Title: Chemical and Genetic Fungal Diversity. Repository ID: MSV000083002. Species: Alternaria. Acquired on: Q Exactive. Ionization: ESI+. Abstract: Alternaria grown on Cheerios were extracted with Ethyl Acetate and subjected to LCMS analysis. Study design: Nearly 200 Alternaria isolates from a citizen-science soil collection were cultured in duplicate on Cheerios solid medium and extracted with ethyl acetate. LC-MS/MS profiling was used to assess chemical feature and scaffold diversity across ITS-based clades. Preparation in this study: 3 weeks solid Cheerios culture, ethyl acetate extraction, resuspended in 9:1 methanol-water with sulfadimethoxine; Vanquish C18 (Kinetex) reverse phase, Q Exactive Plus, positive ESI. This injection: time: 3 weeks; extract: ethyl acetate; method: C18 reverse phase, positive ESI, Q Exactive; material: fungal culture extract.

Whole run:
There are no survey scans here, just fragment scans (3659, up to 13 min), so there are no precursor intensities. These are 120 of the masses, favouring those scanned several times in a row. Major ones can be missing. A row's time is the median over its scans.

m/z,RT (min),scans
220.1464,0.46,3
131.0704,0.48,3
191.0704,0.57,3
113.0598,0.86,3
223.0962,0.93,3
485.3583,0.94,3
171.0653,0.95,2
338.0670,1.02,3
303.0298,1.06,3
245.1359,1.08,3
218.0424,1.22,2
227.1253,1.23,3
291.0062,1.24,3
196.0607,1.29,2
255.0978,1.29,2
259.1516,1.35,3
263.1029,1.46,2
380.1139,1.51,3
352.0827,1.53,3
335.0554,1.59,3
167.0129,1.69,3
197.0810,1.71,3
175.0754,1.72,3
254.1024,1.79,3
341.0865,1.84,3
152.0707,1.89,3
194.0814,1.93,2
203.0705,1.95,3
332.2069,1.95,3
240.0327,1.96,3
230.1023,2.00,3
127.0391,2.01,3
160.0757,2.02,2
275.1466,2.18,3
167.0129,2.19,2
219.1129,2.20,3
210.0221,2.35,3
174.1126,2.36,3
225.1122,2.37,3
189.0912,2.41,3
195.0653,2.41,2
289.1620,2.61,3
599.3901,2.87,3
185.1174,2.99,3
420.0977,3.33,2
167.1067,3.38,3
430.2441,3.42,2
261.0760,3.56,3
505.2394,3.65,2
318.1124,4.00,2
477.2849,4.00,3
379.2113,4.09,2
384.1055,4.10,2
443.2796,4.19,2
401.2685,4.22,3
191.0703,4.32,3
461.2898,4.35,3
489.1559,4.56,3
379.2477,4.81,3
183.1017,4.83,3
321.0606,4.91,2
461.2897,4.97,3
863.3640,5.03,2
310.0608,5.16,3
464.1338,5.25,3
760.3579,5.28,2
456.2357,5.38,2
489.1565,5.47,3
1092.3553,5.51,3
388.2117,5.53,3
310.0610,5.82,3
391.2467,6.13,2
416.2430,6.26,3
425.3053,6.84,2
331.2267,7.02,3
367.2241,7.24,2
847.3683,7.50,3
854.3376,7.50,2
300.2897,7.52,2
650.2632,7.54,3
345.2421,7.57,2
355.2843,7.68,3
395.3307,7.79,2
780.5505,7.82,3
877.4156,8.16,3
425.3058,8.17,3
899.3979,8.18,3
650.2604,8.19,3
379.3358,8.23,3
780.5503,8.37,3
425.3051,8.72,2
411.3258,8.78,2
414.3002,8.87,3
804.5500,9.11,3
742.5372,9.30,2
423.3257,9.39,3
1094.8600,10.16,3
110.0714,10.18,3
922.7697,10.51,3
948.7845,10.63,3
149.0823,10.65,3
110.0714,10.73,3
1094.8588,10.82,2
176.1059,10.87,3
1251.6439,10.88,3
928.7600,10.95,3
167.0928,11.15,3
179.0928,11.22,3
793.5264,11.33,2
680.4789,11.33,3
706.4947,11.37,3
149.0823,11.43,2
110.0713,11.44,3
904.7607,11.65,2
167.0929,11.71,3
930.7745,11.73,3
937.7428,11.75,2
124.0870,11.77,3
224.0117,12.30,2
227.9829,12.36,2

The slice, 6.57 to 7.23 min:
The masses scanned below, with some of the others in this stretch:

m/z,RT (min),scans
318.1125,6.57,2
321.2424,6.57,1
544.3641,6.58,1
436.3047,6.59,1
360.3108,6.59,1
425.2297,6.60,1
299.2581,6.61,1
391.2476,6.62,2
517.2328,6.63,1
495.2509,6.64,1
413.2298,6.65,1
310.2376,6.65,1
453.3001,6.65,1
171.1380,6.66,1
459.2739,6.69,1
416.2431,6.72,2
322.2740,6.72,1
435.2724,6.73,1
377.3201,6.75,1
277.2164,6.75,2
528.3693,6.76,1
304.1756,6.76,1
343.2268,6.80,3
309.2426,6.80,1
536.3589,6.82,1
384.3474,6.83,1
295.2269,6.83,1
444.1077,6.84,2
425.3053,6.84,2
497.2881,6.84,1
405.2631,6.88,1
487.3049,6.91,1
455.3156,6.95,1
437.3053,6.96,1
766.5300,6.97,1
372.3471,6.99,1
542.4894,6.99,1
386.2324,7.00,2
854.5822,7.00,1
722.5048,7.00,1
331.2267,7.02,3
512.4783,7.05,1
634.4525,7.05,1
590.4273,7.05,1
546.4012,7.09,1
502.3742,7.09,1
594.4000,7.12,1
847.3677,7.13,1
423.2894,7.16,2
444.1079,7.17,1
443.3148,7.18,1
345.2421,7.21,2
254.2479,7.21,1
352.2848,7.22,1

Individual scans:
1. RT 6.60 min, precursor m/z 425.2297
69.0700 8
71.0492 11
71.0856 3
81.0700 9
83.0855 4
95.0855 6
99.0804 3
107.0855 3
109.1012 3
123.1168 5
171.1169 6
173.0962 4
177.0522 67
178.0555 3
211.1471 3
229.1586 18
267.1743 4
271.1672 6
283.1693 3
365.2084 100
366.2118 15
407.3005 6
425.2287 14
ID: C24H34NaO5+; most likely C24H34O5 as [M+Na]+. No structure assigned. Confidence 0.99.
Peaks: 425.2287: C24H34NaO5+ precursor; 365.2084: C22H30NaO3+ (loss of C2H4O2); 271.1672: C16H24NaO2+ (loss of C8H10O3); 229.1586: C16H21O+ (loss of C8H13NaO4); 177.0522: C8H10NaO3+; 173.0962: C12H13O+; 171.1169: C13H15+; 123.1168: C9H15+; 95.0855: C7H11+; 81.0700: C6H9+; 71.0492: C4H7O+; 69.0700: C5H9+

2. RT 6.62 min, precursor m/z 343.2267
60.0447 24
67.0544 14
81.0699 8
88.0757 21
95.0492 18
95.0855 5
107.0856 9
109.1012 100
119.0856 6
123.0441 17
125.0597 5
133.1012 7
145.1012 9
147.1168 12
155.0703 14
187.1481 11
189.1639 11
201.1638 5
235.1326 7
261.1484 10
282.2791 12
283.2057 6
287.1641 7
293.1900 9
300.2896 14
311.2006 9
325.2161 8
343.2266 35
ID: Ion formula C22H31O3+; adduct and structure open. Confidence 1.00.
Peaks: 343.2266: C22H31O3+ precursor; 325.2161: C22H29O2+ (loss of H2O); 311.2006: C21H27O2+ (loss of CH4O); 293.1900: C21H25O+; 287.1641: C18H23O3+ (loss of C4H8); 283.2057: C20H27O+ (loss of C2H4O2); 261.1484: C16H21O3+ (loss of C6H10); 235.1326: C14H19O3+ (loss of C8H12); 201.1638: C15H21+ (loss of C7H10O3); 189.1639: C14H21+ (loss of C8H10O3); 187.1481: C14H19+ (loss of C8H12O3); 155.0703: C8H11O3+ (loss of C14H20); 147.1168: C11H15+ (loss of C11H16O3); 145.1012: C11H13+ (loss of C11H18O3); 133.1012: C10H13+; 125.0597: C7H9O2+; 123.0441: C7H7O2+; 119.0856: C9H11+; 109.1012: C8H13+; 107.0856: C8H11+; 95.0855: C7H11+; 95.0492: C6H7O+; 81.0699: C6H9+; 67.0544: C5H7+

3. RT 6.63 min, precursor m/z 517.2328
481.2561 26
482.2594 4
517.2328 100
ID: C27H39ClNaO6+; most likely C27H39ClO6 as [M+Na]+. No structure assigned. Confidence 0.97.
Peaks: 517.2328: C27H39ClNaO6+ precursor; 481.2561: C27H38NaO6+ (loss of HCl)

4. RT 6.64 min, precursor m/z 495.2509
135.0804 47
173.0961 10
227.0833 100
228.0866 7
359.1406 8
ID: Elutes with scan 3, and the two masses fit one molecule, C27H39ClO6, as [M+Na]+ there and [M+H]+ here. So this ion is probably C27H40ClO6+.
Ranked candidates for C27H39ClO6 [M+H]+: CCCCOCCOCC(O)COc1ccc(C(C)(C)c2ccc(OCC(O)CCl)cc2)cc1 (in silico): 0.22; none of these: 0.78
Peaks: 227.0833: C12H16ClO2+; 173.0961: C12H13O+; 135.0804: C9H11O+

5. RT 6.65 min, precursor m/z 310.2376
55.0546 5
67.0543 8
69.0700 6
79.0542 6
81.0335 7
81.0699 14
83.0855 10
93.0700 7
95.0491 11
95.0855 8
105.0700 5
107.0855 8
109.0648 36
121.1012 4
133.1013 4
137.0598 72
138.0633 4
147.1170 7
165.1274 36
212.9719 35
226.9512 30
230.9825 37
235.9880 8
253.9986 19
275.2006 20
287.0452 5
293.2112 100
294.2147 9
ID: C18H32NO3+; most likely C18H28O3 as [M+NH4]+. No structure assigned. Confidence 0.92.
Peaks: 293.2112: C18H29O3+ (loss of NH3); 275.2006: C18H27O2+ (loss of H2O + NH3); 165.1274: C11H17O+ (loss of C7H15NO2); 147.1170: C11H15+ (loss of C7H17NO3); 137.0598: C8H9O2+ (loss of C10H23NO); 133.1013: C10H13+ (loss of C8H19NO3); 121.1012: C9H13+ (loss of C9H19NO3); 109.0648: C7H9O+; 107.0855: C8H11+; 105.0700: C8H9+; 95.0855: C7H11+; 95.0491: C6H7O+; 93.0700: C7H9+; 83.0855: C6H11+; 81.0699: C6H9+; 81.0335: C5H5O+; 79.0542: C6H7+; 69.0700: C5H9+; 67.0543: C5H7+; 55.0546: C4H7+

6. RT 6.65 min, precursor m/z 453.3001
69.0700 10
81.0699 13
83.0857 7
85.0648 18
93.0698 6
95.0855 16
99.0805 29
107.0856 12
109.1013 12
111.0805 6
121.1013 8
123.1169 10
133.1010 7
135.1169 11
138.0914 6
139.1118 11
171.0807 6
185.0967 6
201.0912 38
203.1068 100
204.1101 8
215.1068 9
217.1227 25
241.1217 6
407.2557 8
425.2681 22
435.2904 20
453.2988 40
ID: Ion formula C29H41O4+; adduct and structure open. Confidence 1.00.
Peaks: 453.2988: C29H41O4+ precursor; 435.2904: C29H39O3+ (loss of H2O); 425.2681: C27H37O4+ (loss of C2H4); 241.1217: C16H17O2+; 217.1227: C14H17O2+; 215.1068: C14H15O2+; 203.1068: C13H15O2+; 201.0912: C13H13O2+; 185.0967: C13H13O+; 171.0807: C12H11O+; 139.1118: C9H15O+; 135.1169: C10H15+; 133.1010: C10H13+; 123.1169: C9H15+; 121.1013: C9H13+; 111.0805: C7H11O+; 109.1013: C8H13+; 107.0856: C8H11+; 99.0805: C6H11O+; 95.0855: C7H11+; 93.0698: C7H9+; 85.0648: C5H9O+; 83.0857: C6H11+; 81.0699: C6H9+; 69.0700: C5H9+

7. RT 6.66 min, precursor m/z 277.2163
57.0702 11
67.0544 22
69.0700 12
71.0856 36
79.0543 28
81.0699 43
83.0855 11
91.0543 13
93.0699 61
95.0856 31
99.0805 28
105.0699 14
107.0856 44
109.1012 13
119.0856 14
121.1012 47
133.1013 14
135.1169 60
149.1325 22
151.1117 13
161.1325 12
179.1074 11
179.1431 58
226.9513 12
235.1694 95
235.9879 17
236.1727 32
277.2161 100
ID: Ion formula C18H29O2+; adduct and structure open. Confidence 1.00.
Peaks: 277.2161: C18H29O2+ precursor; 235.1694: C15H23O2+ (loss of C3H6); 179.1431: C12H19O+ (loss of C6H10O); 179.1074: C11H15O2+ (loss of C7H14); 161.1325: C12H17+ (loss of C6H12O2); 151.1117: C10H15O+ (loss of C8H14O); 149.1325: C11H17+ (loss of C7H12O2); 135.1169: C10H15+ (loss of C8H14O2); 133.1013: C10H13+ (loss of C8H16O2); 121.1012: C9H13+ (loss of C9H16O2); 119.0856: C9H11+ (loss of C9H18O2); 109.1012: C8H13+ (loss of C10H16O2); 107.0856: C8H11+ (loss of C10H18O2); 105.0699: C8H9+ (loss of C10H20O2); 99.0805: C6H11O+ (loss of C12H18O); 95.0856: C7H11+ (loss of C11H18O2); 93.0699: C7H9+ (loss of C11H20O2); 91.0543: C7H7+ (loss of C11H22O2); 83.0855: C6H11+ (loss of C12H18O2); 81.0699: C6H9+ (loss of C12H20O2); 79.0543: C6H7+ (loss of C12H22O2); 71.0856: C5H11+; 69.0700: C5H9+; 67.0544: C5H7+; 57.0702: C4H9+

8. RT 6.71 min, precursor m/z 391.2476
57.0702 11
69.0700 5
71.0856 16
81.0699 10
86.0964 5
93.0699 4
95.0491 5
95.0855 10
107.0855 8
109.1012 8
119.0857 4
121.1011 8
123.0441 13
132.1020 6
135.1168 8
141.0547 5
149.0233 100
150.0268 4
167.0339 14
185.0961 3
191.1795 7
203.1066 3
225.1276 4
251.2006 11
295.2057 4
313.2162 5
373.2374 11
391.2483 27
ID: Ion formula C23H35O5+; adduct and structure open. Confidence 1.00.
Peaks: 391.2483: C23H35O5+ precursor; 373.2374: C23H33O4+ (loss of H2O); 313.2162: C21H29O2+ (loss of C2H6O3); 295.2057: C21H27O+; 251.2006: C16H27O2+ (loss of C7H8O3); 191.1795: C14H23+; 167.0339: C8H7O4+; 149.0233: C8H5O3+; 141.0547: C7H9O3+; 135.1168: C10H15+; 123.0441: C7H7O2+; 121.1011: C9H13+; 119.0857: C9H11+; 109.1012: C8H13+; 107.0855: C8H11+; 95.0855: C7H11+; 95.0491: C6H7O+; 81.0699: C6H9+; 71.0856: C5H11+; 69.0700: C5H9+; 57.0702: C4H9+

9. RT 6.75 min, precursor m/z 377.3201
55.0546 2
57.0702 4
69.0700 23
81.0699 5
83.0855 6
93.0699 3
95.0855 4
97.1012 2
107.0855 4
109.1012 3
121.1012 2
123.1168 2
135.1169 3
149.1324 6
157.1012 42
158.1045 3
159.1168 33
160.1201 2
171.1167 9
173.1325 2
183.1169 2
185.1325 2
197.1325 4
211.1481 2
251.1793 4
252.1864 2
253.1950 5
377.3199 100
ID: Ion formula C28H41+; adduct and structure open. Confidence 0.99.
Ranked candidates for C28H44O2 [M+H-2H2O]+: CC1=C(C=CC2=CCCC3(C)C2CCC3C(C)C=CC(C)C(C)C)CC(O)CC1O: 0.06; CC(C)C(C)C=CC(C)C1CCC2C3=C(CCC21C)C1(C)CCC(O)CC1(O)C=C3 (in silico): 0.05; none of these: 0.89
Peaks: 377.3199: C28H41+ precursor; 253.1950: C19H25+ (loss of C9H16); 251.1793: C19H23+ (loss of C9H18); 211.1481: C16H19+ (loss of C12H22); 197.1325: C15H17+ (loss of C13H24); 185.1325: C14H17+ (loss of C14H24); 183.1169: C14H15+ (loss of C14H26); 173.1325: C13H17+; 171.1167: C13H15+; 159.1168: C12H15+; 157.1012: C12H13+; 149.1324: C11H17+; 135.1169: C10H15+; 123.1168: C9H15+; 121.1012: C9H13+; 109.1012: C8H13+; 107.0855: C8H11+; 97.1012: C7H13+; 95.0855: C7H11+; 93.0699: C7H9+; 83.0855: C6H11+; 81.0699: C6H9+; 69.0700: C5H9+; 57.0702: C4H9+; 55.0546: C4H7+

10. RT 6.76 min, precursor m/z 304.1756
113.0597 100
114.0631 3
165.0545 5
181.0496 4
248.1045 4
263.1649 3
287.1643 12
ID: C14H26NO6+; most likely C14H22O6 as [M+NH4]+. No structure assigned. Confidence 0.90. Class: Carboxylic acids and derivatives.
Ranked candidates for C14H22O6 [M+NH4]+: C=C(C)C(=O)OCCOCCOCCOC(=O)C(=C)C: 0.62; none of these: 0.38
Peaks: 165.0545: C9H9O3+; 113.0597: C6H9O2+ (loss of C8H17NO4)

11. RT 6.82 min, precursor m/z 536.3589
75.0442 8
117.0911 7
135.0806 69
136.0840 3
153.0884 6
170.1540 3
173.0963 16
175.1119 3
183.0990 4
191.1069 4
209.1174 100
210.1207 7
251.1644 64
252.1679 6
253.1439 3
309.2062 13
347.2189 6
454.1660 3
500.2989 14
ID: C30H50NO7+; most likely C30H46O7 as [M+NH4]+. No structure assigned. Confidence 0.96.
Peaks: 309.2062: C18H29O4+; 251.1644: C15H23O3+; 209.1174: C12H17O3+; 191.1069: C12H15O2+; 173.0963: C12H13O+; 135.0806: C9H11O+; 117.0911: C6H13O2+; 75.0442: C3H7O2+

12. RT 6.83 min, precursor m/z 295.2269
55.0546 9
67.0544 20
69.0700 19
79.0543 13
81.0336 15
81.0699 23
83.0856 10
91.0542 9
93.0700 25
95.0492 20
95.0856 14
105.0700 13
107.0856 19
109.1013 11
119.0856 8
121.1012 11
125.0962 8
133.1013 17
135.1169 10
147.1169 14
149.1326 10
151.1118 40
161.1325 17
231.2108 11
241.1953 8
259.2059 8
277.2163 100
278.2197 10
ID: Tentatively the lipid FA 18:3;O (C18H30O3, [M+H]+). Confidence 0.56.
Peaks: 277.2163: C18H29O2+ (loss of H2O); 259.2059: C18H27O+ (loss of 2 H2O); 241.1953: C18H25+ (loss of 3 H2O); 231.2108: C17H27+ (loss of CH2O2 + H2O); 161.1325: C12H17+ (loss of C6H14O3); 151.1118: C10H15O+ (loss of C8H16O2); 149.1326: C11H17+ (loss of C7H14O3); 147.1169: C11H15+ (loss of C7H16O3); 135.1169: C10H15+ (loss of C8H16O3); 133.1013: C10H13+ (loss of C8H18O3); 125.0962: C8H13O+ (loss of C10H18O2); 121.1012: C9H13+ (loss of C9H18O3); 119.0856: C9H11+ (loss of C9H20O3); 109.1013: C8H13+ (loss of C10H18O3); 107.0856: C8H11+ (loss of C10H20O3); 105.0700: C8H9+ (loss of C10H22O3); 95.0856: C7H11+; 95.0492: C6H7O+; 93.0700: C7H9+; 91.0542: C7H7+; 83.0856: C6H11+; 81.0699: C6H9+; 81.0336: C5H5O+; 79.0543: C6H7+; 69.0700: C5H9+; 67.0544: C5H7+; 55.0546: C4H7+

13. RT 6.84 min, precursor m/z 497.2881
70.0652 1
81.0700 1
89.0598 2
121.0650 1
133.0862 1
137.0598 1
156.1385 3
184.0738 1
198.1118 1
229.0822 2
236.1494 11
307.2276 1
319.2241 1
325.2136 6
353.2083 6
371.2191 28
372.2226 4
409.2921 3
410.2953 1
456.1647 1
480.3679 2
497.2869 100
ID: Ion formula C28H42NaO6+; adduct and structure open. This ion alone may not settle the call. Confidence 0.95.
Peaks: 497.2869: C28H42NaO6+ precursor; 371.2191: C21H32NaO4+ (loss of C7H10O2); 353.2083: C21H30NaO3+ (loss of C7H12O3); 325.2136: C20H30NaO2+ (loss of C8H12O4); 121.0650: C8H9O+; 81.0700: C6H9+

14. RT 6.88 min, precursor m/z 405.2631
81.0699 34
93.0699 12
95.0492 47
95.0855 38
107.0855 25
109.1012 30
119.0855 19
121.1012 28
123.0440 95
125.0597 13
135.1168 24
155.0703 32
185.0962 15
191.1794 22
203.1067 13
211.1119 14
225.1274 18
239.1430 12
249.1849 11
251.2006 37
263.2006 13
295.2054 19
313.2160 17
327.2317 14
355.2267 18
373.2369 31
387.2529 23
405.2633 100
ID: C24H37O5+; most likely C24H36O5 as [M+H]+. No structure assigned. Confidence 0.80. Class: Prenol lipids.
Peaks: 405.2633: C24H37O5+ precursor; 387.2529: C24H35O4+ (loss of H2O); 373.2369: C23H33O4+ (loss of CH4O); 355.2267: C23H31O3+; 327.2317: C22H31O2+ (loss of C2H6O3); 313.2160: C21H29O2+ (loss of C3H8O3); 295.2054: C21H27O+; 263.2006: C17H27O2+ (loss of C7H10O3); 251.2006: C16H27O2+ (loss of C8H10O3); 249.1849: C16H25O2+ (loss of C8H12O3); 211.1119: C15H15O+; 203.1067: C13H15O2+; 191.1794: C14H23+; 185.0962: C13H13O+; 155.0703: C8H11O3+; 135.1168: C10H15+; 125.0597: C7H9O2+; 123.0440: C7H7O2+; 121.1012: C9H13+; 119.0855: C9H11+; 109.1012: C8H13+; 107.0855: C8H11+; 95.0855: C7H11+; 95.0492: C6H7O+; 93.0699: C7H9+; 81.0699: C6H9+

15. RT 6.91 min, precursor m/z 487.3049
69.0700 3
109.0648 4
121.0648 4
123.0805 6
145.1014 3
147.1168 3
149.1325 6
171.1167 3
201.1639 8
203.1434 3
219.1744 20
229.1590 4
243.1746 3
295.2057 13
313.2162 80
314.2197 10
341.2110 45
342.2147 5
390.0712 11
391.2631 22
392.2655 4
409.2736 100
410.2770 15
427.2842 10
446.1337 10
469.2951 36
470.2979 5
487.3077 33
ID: Ion formula C29H43O6+; adduct and structure open. Confidence 1.00.
Peaks: 487.3077: C29H43O6+ precursor; 469.2951: C29H41O5+ (loss of H2O); 427.2842: C27H39O4+ (loss of C2H4O2); 409.2736: C27H37O3+ (loss of C2H6O3); 391.2631: C27H35O2+; 341.2110: C22H29O3+ (loss of C7H14O3); 313.2162: C21H29O2+ (loss of C8H14O4); 295.2057: C21H27O+ (loss of C8H16O5); 229.1590: C16H21O+; 219.1744: C15H23O+; 201.1639: C15H21+; 149.1325: C11H17+; 123.0805: C8H11O+; 121.0648: C8H9O+

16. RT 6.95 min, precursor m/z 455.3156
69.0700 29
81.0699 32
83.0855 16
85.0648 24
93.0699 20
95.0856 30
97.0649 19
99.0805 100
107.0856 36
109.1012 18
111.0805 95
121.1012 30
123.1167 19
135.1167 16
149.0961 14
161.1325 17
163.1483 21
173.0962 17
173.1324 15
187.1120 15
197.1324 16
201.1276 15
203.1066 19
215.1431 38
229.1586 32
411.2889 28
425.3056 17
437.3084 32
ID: Ion formula C29H43O4+; adduct and structure open. Confidence 0.97.
Peaks: 425.3056: C28H41O3+ (loss of CH2O); 411.2889: C27H39O3+ (loss of C2H4O); 229.1586: C16H21O+; 215.1431: C15H19O+; 203.1066: C13H15O2+; 201.1276: C14H17O+; 197.1324: C15H17+; 187.1120: C13H15O+; 173.1324: C13H17+; 173.0962: C12H13O+; 163.1483: C12H19+; 161.1325: C12H17+; 149.0961: C10H13O+; 135.1167: C10H15+; 123.1167: C9H15+; 121.1012: C9H13+; 111.0805: C7H11O+; 109.1012: C8H13+; 107.0856: C8H11+; 99.0805: C6H11O+; 97.0649: C6H9O+; 95.0856: C7H11+; 93.0699: C7H9+; 85.0648: C5H9O+; 83.0855: C6H11+; 81.0699: C6H9+; 69.0700: C5H9+

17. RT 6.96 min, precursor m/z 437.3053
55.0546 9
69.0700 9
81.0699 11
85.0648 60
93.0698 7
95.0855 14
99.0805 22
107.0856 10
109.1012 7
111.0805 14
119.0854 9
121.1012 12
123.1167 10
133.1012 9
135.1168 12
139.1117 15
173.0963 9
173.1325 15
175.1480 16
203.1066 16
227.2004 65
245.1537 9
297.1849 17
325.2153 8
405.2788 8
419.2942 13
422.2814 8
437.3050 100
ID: Ion formula C29H41O3+; adduct and structure open. Confidence 0.93.
Peaks: 437.3050: C29H41O3+ precursor; 422.2814: C28H38O3+•; 419.2942: C29H39O2+ (loss of H2O); 405.2788: C28H37O2+ (loss of CH4O); 325.2153: C22H29O2+ (loss of C7H12O); 297.1849: C20H25O2+ (loss of C9H16O); 245.1537: C16H21O2+ (loss of C13H20O); 227.2004: C14H27O2+; 203.1066: C13H15O2+; 175.1480: C13H19+; 173.1325: C13H17+; 173.0963: C12H13O+; 139.1117: C9H15O+; 135.1168: C10H15+; 133.1012: C10H13+; 123.1167: C9H15+; 121.1012: C9H13+; 119.0854: C9H11+; 111.0805: C7H11O+; 109.1012: C8H13+; 107.0856: C8H11+; 99.0805: C6H11O+; 95.0855: C7H11+; 93.0698: C7H9+; 85.0648: C5H9O+; 81.0699: C6H9+; 69.0700: C5H9+; 55.0546: C4H7+

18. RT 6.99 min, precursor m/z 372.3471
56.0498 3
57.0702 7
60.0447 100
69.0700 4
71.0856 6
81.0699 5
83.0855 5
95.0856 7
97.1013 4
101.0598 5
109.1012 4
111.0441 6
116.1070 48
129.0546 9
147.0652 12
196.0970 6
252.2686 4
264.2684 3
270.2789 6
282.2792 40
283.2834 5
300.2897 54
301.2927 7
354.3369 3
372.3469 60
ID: C22H46NO3+; most likely C22H45NO3 as [M+H]+. No structure assigned. Confidence 0.82.
Peaks: 372.3469: C22H46NO3+ precursor; 300.2897: C18H38NO2+ (loss of C4H8O); 282.2792: C18H36NO+ (loss of C4H10O2); 270.2789: C17H36NO+ (loss of C5H10O2); 252.2686: C17H34N+ (loss of C5H12O3); 129.0546: C6H9O3+; 116.1070: C6H14NO+; 111.0441: C6H7O2+; 101.0598: C5H9O2+; 95.0856: C7H11+; 83.0855: C6H11+; 81.0699: C6H9+; 71.0856: C5H11+; 69.0700: C5H9+; 60.0447: C2H6NO+; 57.0702: C4H9+

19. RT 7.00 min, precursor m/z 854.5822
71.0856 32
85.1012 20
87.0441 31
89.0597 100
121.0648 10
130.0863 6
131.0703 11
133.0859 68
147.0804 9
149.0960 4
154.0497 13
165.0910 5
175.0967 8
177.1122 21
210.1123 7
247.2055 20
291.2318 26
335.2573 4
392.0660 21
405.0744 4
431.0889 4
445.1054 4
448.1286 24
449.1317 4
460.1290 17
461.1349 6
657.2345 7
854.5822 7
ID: Ion formula C43H84NO15+; adduct and structure open. Confidence 0.93.
Peaks: 854.5822: C43H84NO15+ precursor; 460.1290: C15H26NO15+; 448.1286: C14H26NO15+; 392.0660: C10H18NO15+; 335.2573: C21H35O3+; 291.2318: C19H31O2+; 247.2055: C17H27O+; 210.1123: C11H16NO3+; 177.1122: C8H17O4+; 175.0967: C8H15O4+; 165.0910: C10H13O2+; 154.0497: C7H8NO3+; 149.0960: C10H13O+; 147.0804: C10H11O+; 133.0859: C6H13O3+; 131.0703: C6H11O3+; 121.0648: C8H9O+; 89.0597: C4H9O2+; 87.0441: C4H7O2+; 85.1012: C6H13+; 71.0856: C5H11+

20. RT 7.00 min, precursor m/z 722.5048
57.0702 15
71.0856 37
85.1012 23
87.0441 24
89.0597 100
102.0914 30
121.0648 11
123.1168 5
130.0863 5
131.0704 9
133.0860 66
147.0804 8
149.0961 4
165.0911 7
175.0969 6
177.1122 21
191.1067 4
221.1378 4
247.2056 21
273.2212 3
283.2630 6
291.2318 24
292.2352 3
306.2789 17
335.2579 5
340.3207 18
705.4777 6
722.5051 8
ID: Ion formula C37H72NO12+; adduct and structure open. Confidence 0.98. Class: Phenol ethers.
Peaks: 722.5051: C37H72NO12+ precursor; 705.4777: C37H69O12+ (loss of NH3); 340.3207: C21H42NO2+; 335.2579: C21H35O3+; 306.2789: C20H36NO+; 291.2318: C19H31O2+; 283.2630: C18H35O2+; 247.2056: C17H27O+; 177.1122: C8H17O4+; 175.0969: C8H15O4+; 165.0911: C10H13O2+; 149.0961: C10H13O+; 147.0804: C10H11O+; 133.0860: C6H13O3+; 131.0704: C6H11O3+; 123.1168: C9H15+; 121.0648: C8H9O+; 89.0597: C4H9O2+; 87.0441: C4H7O2+; 85.1012: C6H13+; 71.0856: C5H11+; 57.0702: C4H9+

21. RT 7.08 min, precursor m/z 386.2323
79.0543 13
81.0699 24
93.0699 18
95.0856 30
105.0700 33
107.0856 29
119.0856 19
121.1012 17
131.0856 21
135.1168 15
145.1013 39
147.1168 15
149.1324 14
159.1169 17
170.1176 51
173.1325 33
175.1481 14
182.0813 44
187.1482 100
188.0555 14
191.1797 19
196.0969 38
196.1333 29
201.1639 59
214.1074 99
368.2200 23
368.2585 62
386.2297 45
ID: C23H32NO4+; most likely C23H31NO4 as [M+H]+. No structure assigned. Confidence 0.94.
Peaks: 386.2297: C23H32NO4+ precursor; 214.1074: C10H16NO4+ (loss of C13H16); 201.1639: C15H21+ (loss of C8H11NO4); 196.1333: C11H18NO2+ (loss of C12H14O2); 196.0969: C10H14NO3+ (loss of C13H18O); 191.1797: C14H23+ (loss of C9H9NO4); 187.1482: C14H19+ (loss of C9H13NO4); 182.0813: C9H12NO3+; 175.1481: C13H19+; 173.1325: C13H17+; 170.1176: C9H16NO2+; 159.1169: C12H15+; 149.1324: C11H17+; 147.1168: C11H15+; 145.1013: C11H13+; 135.1168: C10H15+; 131.0856: C10H11+; 121.1012: C9H13+; 119.0856: C9H11+; 107.0856: C8H11+; 105.0700: C8H9+; 95.0856: C7H11+; 93.0699: C7H9+; 81.0699: C6H9+; 79.0543: C6H7+

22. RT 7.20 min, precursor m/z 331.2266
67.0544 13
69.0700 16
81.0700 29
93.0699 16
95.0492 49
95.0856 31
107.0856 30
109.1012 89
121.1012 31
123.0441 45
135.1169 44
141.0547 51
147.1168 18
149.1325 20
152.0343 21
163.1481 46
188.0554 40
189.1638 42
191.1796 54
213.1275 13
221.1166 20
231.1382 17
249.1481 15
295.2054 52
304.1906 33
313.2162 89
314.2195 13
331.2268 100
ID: Ion formula C21H31O3+; adduct and structure open. Confidence 1.00.
Peaks: 331.2268: C21H31O3+ precursor; 313.2162: C21H29O2+ (loss of H2O); 295.2054: C21H27O+ (loss of 2 H2O); 249.1481: C15H21O3+ (loss of C6H10); 231.1382: C15H19O2+ (loss of C6H12O); 221.1166: C13H17O3+ (loss of C8H14); 213.1275: C15H17O+ (loss of C6H14O2); 191.1796: C14H23+ (loss of C7H8O3); 189.1638: C14H21+ (loss of C7H10O3); 163.1481: C12H19+ (loss of C9H12O3); 149.1325: C11H17+ (loss of C10H14O3); 147.1168: C11H15+ (loss of C10H16O3); 141.0547: C7H9O3+ (loss of C14H22); 135.1169: C10H15+ (loss of C11H16O3); 123.0441: C7H7O2+; 121.1012: C9H13+; 109.1012: C8H13+; 107.0856: C8H11+; 95.0856: C7H11+; 95.0492: C6H7O+; 93.0699: C7H9+; 81.0700: C6H9+; 69.0700: C5H9+; 67.0544: C5H7+

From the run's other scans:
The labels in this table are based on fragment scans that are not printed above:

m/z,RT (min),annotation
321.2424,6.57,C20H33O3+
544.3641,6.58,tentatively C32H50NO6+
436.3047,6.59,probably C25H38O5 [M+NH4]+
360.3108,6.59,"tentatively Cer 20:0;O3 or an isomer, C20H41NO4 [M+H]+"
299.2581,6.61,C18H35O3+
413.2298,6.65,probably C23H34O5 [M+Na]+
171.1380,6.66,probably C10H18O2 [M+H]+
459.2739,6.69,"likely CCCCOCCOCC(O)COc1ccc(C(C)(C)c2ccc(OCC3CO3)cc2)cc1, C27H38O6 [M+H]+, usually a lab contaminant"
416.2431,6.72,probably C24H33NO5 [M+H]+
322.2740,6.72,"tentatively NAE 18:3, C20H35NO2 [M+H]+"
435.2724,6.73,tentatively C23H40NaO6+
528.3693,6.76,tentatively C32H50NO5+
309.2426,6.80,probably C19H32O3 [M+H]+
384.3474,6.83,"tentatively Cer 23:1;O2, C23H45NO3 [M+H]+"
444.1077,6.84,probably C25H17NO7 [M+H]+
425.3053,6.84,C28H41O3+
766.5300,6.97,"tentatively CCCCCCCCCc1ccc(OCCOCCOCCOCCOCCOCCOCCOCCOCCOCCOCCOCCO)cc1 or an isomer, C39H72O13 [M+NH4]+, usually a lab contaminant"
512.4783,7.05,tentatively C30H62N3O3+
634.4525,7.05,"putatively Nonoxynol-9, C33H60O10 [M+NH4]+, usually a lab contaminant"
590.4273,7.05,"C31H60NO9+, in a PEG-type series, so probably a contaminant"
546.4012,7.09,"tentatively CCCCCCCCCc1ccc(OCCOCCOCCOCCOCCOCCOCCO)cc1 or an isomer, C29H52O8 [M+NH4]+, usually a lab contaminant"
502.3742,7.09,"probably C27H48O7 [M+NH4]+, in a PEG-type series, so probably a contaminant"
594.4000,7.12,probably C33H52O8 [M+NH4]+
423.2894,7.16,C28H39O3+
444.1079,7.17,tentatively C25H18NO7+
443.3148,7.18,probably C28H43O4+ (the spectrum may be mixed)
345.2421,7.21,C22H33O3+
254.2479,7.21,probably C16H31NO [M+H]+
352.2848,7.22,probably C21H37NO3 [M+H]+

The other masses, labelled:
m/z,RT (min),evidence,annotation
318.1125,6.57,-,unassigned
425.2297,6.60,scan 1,probably C24H34O5 [M+Na]+
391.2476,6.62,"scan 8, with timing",probably [M+H]+ of the molecule that gives 413.2298 (C23H34O5)
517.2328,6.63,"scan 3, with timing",probably [M+Na]+ of the molecule that gives 495.2509 (C27H39ClO6)
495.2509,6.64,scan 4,probably C27H39ClO6 [M+H]+
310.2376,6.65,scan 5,probably C18H28O3 [M+NH4]+
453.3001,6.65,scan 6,C29H41O4+
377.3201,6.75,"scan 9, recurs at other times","C28H41+ (perhaps background, or a peak's tail)"
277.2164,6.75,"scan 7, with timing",probably [M+H-H2O]+ of the molecule that gives 295.2269 (tentatively FA 18:3;O)
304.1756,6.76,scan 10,probably C14H22O6 [M+NH4]+
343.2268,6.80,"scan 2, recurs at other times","C22H31O3+ (perhaps background, or a peak's tail)"
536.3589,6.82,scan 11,probably C30H46O7 [M+NH4]+
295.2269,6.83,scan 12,"tentatively FA 18:3;O, C18H30O3 [M+H]+"
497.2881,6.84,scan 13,probably C28H42NaO6+
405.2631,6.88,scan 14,probably C24H36O5 [M+H]+
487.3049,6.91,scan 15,C29H43O6+
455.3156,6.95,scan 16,C29H43O4+
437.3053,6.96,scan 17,C29H41O3+
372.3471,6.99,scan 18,probably C22H45NO3 [M+H]+
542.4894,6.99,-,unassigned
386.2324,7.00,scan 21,probably C23H31NO4 [M+H]+
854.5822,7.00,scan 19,C43H84NO15+
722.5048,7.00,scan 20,"C37H72NO12+, in a PEG-type series, so probably a contaminant"
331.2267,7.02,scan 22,C21H31O3+
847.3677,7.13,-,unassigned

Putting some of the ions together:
- At 6.64 min, 2 masses probably come from one molecule, C27H39ClO6: 495.2509 [M+H]+ and 517.2328 [M+Na]+.
- At 6.65 min, 2 masses probably come from one molecule, C23H34O5: 413.2298 [M+Na]+ and 391.2476 [M+H]+.
- At 6.83 min, 2 masses probably come from one molecule, tentatively FA 18:3;O (C18H30O3): 295.2269 [M+H]+ and 277.2164 [M+H-H2O]+.